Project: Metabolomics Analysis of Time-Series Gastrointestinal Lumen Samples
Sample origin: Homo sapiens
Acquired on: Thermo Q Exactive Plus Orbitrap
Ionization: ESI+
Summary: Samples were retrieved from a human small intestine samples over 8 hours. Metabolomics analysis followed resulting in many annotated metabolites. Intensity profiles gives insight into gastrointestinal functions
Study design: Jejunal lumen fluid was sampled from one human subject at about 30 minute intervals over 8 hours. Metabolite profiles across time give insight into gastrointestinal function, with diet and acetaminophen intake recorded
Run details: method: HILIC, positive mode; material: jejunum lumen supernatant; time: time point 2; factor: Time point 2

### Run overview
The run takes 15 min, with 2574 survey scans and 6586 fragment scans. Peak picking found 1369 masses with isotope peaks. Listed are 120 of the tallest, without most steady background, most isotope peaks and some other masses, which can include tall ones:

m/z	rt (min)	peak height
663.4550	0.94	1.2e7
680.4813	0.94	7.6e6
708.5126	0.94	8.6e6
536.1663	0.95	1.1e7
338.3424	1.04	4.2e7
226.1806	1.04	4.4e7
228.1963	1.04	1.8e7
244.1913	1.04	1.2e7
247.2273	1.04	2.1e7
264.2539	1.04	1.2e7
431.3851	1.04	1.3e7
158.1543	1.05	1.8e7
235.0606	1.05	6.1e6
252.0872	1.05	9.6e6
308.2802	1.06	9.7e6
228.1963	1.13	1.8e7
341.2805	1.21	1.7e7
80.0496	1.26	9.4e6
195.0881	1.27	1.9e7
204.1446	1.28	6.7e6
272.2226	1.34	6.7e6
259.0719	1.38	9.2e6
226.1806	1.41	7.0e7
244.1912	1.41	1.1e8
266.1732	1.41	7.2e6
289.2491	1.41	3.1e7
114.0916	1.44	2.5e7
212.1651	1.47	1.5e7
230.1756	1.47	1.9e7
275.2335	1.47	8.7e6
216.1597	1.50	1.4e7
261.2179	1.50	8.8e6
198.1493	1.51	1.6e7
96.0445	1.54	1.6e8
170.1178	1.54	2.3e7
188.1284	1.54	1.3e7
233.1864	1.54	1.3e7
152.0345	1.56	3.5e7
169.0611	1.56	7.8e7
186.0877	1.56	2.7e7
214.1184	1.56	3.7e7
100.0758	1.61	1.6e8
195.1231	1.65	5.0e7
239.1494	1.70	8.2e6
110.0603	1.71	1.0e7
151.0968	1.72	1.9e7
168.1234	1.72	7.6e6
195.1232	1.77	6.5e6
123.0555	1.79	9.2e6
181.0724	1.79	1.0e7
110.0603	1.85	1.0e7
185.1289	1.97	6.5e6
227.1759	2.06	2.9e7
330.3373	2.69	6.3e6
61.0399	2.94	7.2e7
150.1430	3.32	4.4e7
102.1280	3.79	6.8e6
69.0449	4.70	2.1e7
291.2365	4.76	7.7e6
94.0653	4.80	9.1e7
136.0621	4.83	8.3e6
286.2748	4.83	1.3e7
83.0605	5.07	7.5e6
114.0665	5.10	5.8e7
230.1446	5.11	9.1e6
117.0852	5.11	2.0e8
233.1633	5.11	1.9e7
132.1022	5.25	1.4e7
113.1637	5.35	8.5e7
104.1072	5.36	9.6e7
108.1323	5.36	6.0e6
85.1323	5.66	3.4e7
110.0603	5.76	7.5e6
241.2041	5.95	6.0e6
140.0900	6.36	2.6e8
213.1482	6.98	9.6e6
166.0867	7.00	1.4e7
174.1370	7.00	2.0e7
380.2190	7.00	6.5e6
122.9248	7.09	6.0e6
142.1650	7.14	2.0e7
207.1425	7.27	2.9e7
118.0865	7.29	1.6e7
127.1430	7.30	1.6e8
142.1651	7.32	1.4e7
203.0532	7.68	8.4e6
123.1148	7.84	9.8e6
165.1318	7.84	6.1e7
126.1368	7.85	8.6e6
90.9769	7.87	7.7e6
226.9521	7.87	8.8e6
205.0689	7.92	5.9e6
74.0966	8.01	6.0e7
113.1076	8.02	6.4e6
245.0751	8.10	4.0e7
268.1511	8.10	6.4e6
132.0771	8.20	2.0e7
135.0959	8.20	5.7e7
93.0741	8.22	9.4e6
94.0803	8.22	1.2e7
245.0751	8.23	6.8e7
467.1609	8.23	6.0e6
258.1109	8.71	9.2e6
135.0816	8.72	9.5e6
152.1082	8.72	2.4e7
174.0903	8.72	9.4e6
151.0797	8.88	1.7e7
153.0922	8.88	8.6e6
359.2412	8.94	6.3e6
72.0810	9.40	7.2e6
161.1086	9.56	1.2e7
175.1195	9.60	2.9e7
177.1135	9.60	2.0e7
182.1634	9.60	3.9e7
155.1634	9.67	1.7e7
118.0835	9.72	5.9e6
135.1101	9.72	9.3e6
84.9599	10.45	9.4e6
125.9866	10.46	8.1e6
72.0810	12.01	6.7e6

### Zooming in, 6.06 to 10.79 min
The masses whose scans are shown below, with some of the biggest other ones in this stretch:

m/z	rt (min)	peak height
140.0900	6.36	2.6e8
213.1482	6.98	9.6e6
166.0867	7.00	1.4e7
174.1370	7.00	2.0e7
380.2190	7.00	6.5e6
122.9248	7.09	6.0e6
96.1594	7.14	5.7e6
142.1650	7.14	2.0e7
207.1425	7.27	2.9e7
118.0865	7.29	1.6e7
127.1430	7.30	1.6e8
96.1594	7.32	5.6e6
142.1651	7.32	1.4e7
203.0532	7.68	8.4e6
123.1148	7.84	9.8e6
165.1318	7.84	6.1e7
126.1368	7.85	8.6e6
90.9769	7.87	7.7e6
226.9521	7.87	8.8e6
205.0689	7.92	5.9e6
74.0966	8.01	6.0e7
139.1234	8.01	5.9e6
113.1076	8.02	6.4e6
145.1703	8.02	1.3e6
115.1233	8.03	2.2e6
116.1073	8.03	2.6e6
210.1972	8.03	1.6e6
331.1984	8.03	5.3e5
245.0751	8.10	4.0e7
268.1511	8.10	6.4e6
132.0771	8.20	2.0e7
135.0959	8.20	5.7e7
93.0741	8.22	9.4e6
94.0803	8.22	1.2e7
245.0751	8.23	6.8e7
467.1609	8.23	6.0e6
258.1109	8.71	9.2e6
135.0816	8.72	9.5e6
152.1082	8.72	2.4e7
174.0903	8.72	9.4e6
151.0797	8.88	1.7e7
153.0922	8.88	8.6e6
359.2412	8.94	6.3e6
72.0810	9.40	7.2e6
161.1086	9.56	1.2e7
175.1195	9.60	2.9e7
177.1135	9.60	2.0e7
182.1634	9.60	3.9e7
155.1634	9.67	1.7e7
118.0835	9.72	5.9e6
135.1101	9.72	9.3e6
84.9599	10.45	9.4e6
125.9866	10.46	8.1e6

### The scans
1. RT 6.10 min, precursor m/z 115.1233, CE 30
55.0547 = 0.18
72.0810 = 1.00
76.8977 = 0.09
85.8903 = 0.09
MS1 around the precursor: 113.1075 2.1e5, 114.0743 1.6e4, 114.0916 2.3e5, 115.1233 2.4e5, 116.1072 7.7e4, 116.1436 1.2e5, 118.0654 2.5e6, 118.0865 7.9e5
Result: Ion C6H15N2+, likely [M+H]+ of C6H14N2; structure open. (p = 0.70).
Assigned peaks: m/z 55.0547 C4H7+; m/z 72.0810 C4H10N+

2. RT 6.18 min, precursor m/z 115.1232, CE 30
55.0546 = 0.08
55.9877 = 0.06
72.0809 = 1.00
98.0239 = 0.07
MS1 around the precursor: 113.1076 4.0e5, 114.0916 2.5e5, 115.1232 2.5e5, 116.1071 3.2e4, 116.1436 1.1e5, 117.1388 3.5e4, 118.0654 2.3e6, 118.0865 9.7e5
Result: Ion C6H15N2+, likely [M+H]+ of C6H14N2; structure open. (p = 0.78).
Assigned peaks: m/z 55.0546 C4H7+; m/z 72.0809 C4H10N+

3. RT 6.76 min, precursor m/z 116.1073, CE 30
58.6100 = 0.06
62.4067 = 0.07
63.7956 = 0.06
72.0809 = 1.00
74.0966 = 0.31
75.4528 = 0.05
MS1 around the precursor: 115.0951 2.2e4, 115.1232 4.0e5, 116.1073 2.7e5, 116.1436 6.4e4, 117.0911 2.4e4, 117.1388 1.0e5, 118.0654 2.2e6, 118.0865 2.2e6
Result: The ion is C6H14NO+. (p = 1.00).
Assigned peaks: m/z 72.0809 C4H10N+; m/z 74.0966 C4H12N+

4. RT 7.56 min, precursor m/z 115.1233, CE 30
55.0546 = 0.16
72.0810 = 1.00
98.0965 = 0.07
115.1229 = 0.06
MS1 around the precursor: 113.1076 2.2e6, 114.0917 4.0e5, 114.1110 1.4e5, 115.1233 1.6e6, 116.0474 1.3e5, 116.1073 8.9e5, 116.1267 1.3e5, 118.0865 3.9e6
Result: Ion C6H15N2+, likely [M+H]+ of C6H14N2; structure open. (p = 0.74).
Assigned peaks: m/z 55.0546 C4H7+; m/z 72.0810 C4H10N+; m/z 98.0965 C6H12N+; m/z 115.1229 C6H15N2+ precursor
Structure candidates for C6H14N2 [M+H]+, most likely first: 4% 2,4,5-trimethylimidazolidine, CC1NC(C)C(C)N1; 4% 2-methyl-1,3-diazepane, CC1NCCCCN1; 4% N'-ethenylbutane-1,4-diamine, C=CNCCCCN; 3% 2-(aziridin-1-yl)-2-methylpropan-1-amine, CC(C)(CN)N1CC1; 85% not listed

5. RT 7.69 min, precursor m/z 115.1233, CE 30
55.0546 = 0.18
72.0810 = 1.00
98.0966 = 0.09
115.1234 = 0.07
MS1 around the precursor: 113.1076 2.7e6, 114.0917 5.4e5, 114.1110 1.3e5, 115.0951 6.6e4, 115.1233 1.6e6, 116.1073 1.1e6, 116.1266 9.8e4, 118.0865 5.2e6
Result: Ion C6H15N2+, likely [M+H]+ of C6H14N2; structure open. (p = 0.74).
Assigned peaks: m/z 55.0546 C4H7+; m/z 72.0810 C4H10N+; m/z 98.0966 C6H12N+; m/z 115.1234 C6H15N2+ precursor
Structure candidates for C6H14N2 [M+H]+, most likely first: 4% 2,4,5-trimethylimidazolidine, CC1NC(C)C(C)N1; 4% 2-methyl-1,3-diazepane, CC1NCCCCN1; 4% N'-ethenylbutane-1,4-diamine, C=CNCCCCN; 3% 2-(aziridin-1-yl)-2-methylpropan-1-amine, CC(C)(CN)N1CC1; 85% not listed

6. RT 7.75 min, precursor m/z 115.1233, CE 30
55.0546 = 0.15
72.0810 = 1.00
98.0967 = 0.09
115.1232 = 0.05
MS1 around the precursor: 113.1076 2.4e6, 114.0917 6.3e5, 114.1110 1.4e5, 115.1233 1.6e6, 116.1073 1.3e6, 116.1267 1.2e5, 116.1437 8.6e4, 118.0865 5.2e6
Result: Ion C6H15N2+, likely [M+H]+ of C6H14N2; structure open. (p = 0.74).
Assigned peaks: m/z 55.0546 C4H7+; m/z 72.0810 C4H10N+; m/z 98.0967 C6H12N+; m/z 115.1232 C6H15N2+ precursor
Structure candidates for C6H14N2 [M+H]+, most likely first: 4% 2,4,5-trimethylimidazolidine, CC1NC(C)C(C)N1; 4% 2-methyl-1,3-diazepane, CC1NCCCCN1; 4% N'-ethenylbutane-1,4-diamine, C=CNCCCCN; 3% 2-(aziridin-1-yl)-2-methylpropan-1-amine, CC(C)(CN)N1CC1; 85% not listed

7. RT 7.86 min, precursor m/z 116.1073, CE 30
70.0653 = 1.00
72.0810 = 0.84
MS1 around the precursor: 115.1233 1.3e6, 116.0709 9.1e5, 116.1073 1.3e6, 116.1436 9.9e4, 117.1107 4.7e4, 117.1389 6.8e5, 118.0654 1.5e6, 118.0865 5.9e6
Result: The ion is C6H14NO+. (p = 1.00).
Assigned peaks: m/z 70.0653 C4H8N+; m/z 72.0810 C4H10N+

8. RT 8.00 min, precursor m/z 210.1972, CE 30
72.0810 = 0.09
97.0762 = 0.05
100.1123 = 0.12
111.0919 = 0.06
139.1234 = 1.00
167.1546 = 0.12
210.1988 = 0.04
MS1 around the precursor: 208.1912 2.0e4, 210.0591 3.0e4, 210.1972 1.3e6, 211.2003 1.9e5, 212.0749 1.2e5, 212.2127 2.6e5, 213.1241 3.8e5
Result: The ion is C12H24N3+. (p = 0.98).
Assigned peaks: m/z 72.0810 C4H10N+; m/z 97.0762 C5H9N2+; m/z 100.1123 C6H14N+; m/z 111.0919 C6H11N2+; m/z 139.1234 C8H15N2+; m/z 167.1546 C10H19N2+; m/z 210.1988 C12H24N3+ precursor

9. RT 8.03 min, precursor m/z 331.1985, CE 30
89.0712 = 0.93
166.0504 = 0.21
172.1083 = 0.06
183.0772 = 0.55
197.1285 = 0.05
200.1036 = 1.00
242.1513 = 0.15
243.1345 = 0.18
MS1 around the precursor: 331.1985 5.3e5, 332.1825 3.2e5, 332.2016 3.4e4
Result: Ion C14H27N4O5+, likely [M+H]+ of C14H26N4O5; structure open. (p = 0.96). Likely class: Polypeptides.
Assigned peaks: m/z 89.0712 C3H9N2O+; m/z 166.0504 C8H8NO3+; m/z 172.1083 C7H14N3O2+; m/z 183.0772 C8H11N2O3+; m/z 197.1285 C10H17N2O2+; m/z 200.1036 C8H14N3O3+; m/z 242.1513 C11H20N3O3+; m/z 243.1345 C11H19N2O4+

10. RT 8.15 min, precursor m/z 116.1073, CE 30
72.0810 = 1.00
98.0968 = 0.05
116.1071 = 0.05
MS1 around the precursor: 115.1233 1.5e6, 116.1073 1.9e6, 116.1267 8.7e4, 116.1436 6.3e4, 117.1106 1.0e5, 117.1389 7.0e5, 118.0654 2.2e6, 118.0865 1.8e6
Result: The ion is C6H14NO+. (p = 1.00).
Assigned peaks: m/z 72.0810 C4H10N+; m/z 98.0968 C6H12N+; m/z 116.1071 C6H14NO+ precursor

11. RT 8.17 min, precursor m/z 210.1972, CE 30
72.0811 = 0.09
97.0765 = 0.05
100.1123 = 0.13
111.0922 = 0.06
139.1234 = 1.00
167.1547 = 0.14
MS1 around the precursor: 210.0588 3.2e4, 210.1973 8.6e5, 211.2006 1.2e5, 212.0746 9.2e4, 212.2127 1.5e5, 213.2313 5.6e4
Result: The ion is C12H24N3+. (p = 0.98).
Assigned peaks: m/z 72.0811 C4H10N+; m/z 97.0765 C5H9N2+; m/z 100.1123 C6H14N+; m/z 111.0922 C6H11N2+; m/z 139.1234 C8H15N2+; m/z 167.1547 C10H19N2+

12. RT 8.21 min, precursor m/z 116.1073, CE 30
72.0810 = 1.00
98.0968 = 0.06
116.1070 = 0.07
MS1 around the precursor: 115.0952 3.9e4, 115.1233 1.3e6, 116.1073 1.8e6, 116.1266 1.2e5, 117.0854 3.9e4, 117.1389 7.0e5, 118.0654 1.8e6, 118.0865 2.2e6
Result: The ion is C6H14NO+. (p = 1.00).
Assigned peaks: m/z 72.0810 C4H10N+; m/z 98.0968 C6H12N+; m/z 116.1070 C6H14NO+ precursor

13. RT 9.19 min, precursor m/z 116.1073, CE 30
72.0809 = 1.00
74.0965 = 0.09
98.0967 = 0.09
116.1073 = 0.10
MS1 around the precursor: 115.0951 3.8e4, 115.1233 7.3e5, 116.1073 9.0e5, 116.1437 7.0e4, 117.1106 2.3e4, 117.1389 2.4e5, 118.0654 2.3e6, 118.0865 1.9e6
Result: The ion is C6H14NO+. (p = 1.00).
Assigned peaks: m/z 72.0809 C4H10N+; m/z 74.0965 C4H12N+; m/z 98.0967 C6H12N+; m/z 116.1073 C6H14NO+ precursor

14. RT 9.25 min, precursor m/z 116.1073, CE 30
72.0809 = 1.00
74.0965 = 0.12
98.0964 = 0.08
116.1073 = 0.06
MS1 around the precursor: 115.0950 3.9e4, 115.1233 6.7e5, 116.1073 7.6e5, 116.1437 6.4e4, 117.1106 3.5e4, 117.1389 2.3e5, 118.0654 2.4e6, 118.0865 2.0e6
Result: The ion is C6H14NO+. (p = 1.00).
Assigned peaks: m/z 72.0809 C4H10N+; m/z 74.0965 C4H12N+; m/z 98.0964 C6H12N+; m/z 116.1073 C6H14NO+ precursor

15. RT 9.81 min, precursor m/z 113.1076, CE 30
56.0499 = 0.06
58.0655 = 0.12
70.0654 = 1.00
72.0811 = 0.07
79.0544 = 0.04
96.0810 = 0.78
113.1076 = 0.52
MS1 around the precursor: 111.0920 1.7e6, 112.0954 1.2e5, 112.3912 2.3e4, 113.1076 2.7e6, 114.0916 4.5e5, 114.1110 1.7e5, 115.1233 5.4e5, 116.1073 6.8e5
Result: The ion is C6H13N2+. (p = 1.00).
Assigned peaks: m/z 56.0499 C3H6N+; m/z 58.0655 C3H8N+; m/z 70.0654 C4H8N+; m/z 72.0811 C4H10N+; m/z 96.0810 C6H10N+; m/z 113.1076 C6H13N2+ precursor

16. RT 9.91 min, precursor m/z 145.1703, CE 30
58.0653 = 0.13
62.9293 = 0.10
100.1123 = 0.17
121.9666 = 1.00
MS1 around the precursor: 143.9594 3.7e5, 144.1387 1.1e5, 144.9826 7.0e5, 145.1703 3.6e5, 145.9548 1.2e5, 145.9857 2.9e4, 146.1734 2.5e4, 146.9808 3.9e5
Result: Best ion formula, uncertain: C8H21N2+. Some main peaks are unassigned, so the spectrum may be mixed. The spectrum may be mixed.

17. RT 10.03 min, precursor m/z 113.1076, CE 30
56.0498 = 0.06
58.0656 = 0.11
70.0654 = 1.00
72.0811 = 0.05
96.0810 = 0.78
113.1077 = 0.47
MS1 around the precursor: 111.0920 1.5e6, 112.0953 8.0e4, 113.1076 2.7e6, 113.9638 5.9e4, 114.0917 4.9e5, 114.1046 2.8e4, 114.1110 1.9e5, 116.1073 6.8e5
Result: The ion is C6H13N2+. (p = 1.00).
Assigned peaks: m/z 56.0498 C3H6N+; m/z 58.0656 C3H8N+; m/z 70.0654 C4H8N+; m/z 72.0811 C4H10N+; m/z 96.0810 C6H10N+; m/z 113.1077 C6H13N2+ precursor

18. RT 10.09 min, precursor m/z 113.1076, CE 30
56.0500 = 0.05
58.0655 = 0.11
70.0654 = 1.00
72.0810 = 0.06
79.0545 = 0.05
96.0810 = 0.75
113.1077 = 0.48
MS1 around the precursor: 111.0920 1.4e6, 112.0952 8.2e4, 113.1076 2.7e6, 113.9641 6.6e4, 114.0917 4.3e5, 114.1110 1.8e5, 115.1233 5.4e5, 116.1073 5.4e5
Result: The ion is C6H13N2+. (p = 1.00).
Assigned peaks: m/z 56.0500 C3H6N+; m/z 58.0655 C3H8N+; m/z 70.0654 C4H8N+; m/z 72.0810 C4H10N+; m/z 96.0810 C6H10N+; m/z 113.1077 C6H13N2+ precursor

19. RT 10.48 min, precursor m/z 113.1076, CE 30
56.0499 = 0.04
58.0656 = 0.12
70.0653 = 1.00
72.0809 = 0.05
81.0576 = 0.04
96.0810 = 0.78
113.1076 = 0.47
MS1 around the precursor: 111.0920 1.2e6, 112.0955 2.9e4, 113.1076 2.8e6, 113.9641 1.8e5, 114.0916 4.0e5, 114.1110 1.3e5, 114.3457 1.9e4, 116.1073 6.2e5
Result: The ion is C6H13N2+. (p = 1.00).
Assigned peaks: m/z 56.0499 C3H6N+; m/z 58.0656 C3H8N+; m/z 70.0653 C4H8N+; m/z 72.0809 C4H10N+; m/z 96.0810 C6H10N+; m/z 113.1076 C6H13N2+ precursor

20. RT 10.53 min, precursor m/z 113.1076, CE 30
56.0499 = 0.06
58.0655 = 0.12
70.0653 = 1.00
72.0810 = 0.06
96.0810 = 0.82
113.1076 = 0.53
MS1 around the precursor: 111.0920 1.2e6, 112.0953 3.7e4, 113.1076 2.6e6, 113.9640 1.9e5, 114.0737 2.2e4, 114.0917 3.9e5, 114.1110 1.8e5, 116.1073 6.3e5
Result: The ion is C6H13N2+. (p = 1.00).
Assigned peaks: m/z 56.0499 C3H6N+; m/z 58.0655 C3H8N+; m/z 70.0653 C4H8N+; m/z 72.0810 C4H10N+; m/z 96.0810 C6H10N+; m/z 113.1076 C6H13N2+ precursor

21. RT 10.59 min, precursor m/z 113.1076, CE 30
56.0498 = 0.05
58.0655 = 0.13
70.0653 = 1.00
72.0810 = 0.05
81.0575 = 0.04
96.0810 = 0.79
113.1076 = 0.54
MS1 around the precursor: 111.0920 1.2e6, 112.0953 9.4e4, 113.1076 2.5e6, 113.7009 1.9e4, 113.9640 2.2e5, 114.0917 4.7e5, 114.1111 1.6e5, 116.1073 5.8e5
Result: The ion is C6H13N2+. (p = 1.00).
Assigned peaks: m/z 56.0498 C3H6N+; m/z 58.0655 C3H8N+; m/z 70.0653 C4H8N+; m/z 72.0810 C4H10N+; m/z 96.0810 C6H10N+; m/z 113.1076 C6H13N2+ precursor

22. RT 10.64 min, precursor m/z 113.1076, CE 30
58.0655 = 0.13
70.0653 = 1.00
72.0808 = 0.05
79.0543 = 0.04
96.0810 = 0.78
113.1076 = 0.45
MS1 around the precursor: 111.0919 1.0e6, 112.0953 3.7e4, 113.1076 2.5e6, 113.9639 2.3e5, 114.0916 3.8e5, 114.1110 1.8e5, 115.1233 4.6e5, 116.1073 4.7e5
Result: The ion is C6H13N2+. (p = 1.00).
Assigned peaks: m/z 58.0655 C3H8N+; m/z 70.0653 C4H8N+; m/z 72.0808 C4H10N+; m/z 96.0810 C6H10N+; m/z 113.1076 C6H13N2+ precursor

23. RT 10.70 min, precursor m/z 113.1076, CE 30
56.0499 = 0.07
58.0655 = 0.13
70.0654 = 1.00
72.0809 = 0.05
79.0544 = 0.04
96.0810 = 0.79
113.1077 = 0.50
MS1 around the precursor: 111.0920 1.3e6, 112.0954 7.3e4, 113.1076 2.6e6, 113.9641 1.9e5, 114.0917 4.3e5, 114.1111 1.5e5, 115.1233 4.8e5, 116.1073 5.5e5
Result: The ion is C6H13N2+. (p = 1.00).
Assigned peaks: m/z 56.0499 C3H6N+; m/z 58.0655 C3H8N+; m/z 70.0654 C4H8N+; m/z 72.0809 C4H10N+; m/z 96.0810 C6H10N+; m/z 113.1077 C6H13N2+ precursor

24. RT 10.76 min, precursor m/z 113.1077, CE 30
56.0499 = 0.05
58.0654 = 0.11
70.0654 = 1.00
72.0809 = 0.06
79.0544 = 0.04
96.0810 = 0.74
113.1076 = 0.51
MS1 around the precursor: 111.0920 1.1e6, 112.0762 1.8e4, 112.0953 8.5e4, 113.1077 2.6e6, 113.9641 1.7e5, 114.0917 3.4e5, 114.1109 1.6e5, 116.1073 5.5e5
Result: The ion is C6H13N2+. (p = 1.00).
Assigned peaks: m/z 56.0499 C3H6N+; m/z 58.0654 C3H8N+; m/z 70.0654 C4H8N+; m/z 72.0809 C4H10N+; m/z 96.0810 C6H10N+; m/z 113.1076 C6H13N2+ precursor

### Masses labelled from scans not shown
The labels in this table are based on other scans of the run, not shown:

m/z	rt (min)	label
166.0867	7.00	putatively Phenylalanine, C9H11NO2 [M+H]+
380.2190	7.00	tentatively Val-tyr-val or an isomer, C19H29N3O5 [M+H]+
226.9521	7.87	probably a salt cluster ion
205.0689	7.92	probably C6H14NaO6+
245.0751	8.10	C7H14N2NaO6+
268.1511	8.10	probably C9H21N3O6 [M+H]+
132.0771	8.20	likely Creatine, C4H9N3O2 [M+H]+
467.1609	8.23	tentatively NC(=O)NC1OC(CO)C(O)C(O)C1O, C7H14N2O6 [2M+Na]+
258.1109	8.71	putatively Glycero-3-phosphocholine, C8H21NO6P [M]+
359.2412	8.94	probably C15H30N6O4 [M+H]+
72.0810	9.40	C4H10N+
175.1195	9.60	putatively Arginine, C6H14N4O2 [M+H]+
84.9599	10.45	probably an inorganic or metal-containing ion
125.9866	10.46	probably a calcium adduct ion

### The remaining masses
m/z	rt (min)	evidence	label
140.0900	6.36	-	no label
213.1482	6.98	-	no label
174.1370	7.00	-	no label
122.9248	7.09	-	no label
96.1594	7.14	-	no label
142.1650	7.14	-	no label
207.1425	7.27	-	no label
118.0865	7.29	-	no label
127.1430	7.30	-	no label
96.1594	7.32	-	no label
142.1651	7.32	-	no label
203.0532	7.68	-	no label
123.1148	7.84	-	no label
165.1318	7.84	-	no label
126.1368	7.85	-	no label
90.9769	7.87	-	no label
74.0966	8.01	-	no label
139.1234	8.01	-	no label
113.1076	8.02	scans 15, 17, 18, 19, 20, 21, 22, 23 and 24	C6H13N2+
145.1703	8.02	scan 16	tentatively C8H21N2+ (the spectrum may be mixed)
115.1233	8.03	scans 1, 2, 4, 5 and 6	probably C6H14N2 [M+H]+
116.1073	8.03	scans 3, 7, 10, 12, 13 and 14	C6H14NO+
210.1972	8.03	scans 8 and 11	C12H24N3+
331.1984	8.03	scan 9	probably C14H26N4O5 [M+H]+
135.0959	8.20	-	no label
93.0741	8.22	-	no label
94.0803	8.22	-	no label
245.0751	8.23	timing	probably [M+Na]+ of the molecule that gives 467.1609 (tentatively NC(=O)NC1OC(CO)C(O)C(O)C1O)
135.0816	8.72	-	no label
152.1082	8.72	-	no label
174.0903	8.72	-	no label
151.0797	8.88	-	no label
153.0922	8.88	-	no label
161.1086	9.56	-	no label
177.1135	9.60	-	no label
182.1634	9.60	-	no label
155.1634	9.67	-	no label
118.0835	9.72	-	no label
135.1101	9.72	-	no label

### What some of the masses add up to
- At 8.23 min, 2 masses probably come from one molecule, tentatively NC(=O)NC1OC(CO)C(O)C(O)C1O (C7H14N2O6): 467.1609 [2M+Na]+ and 245.0751 [M+Na]+.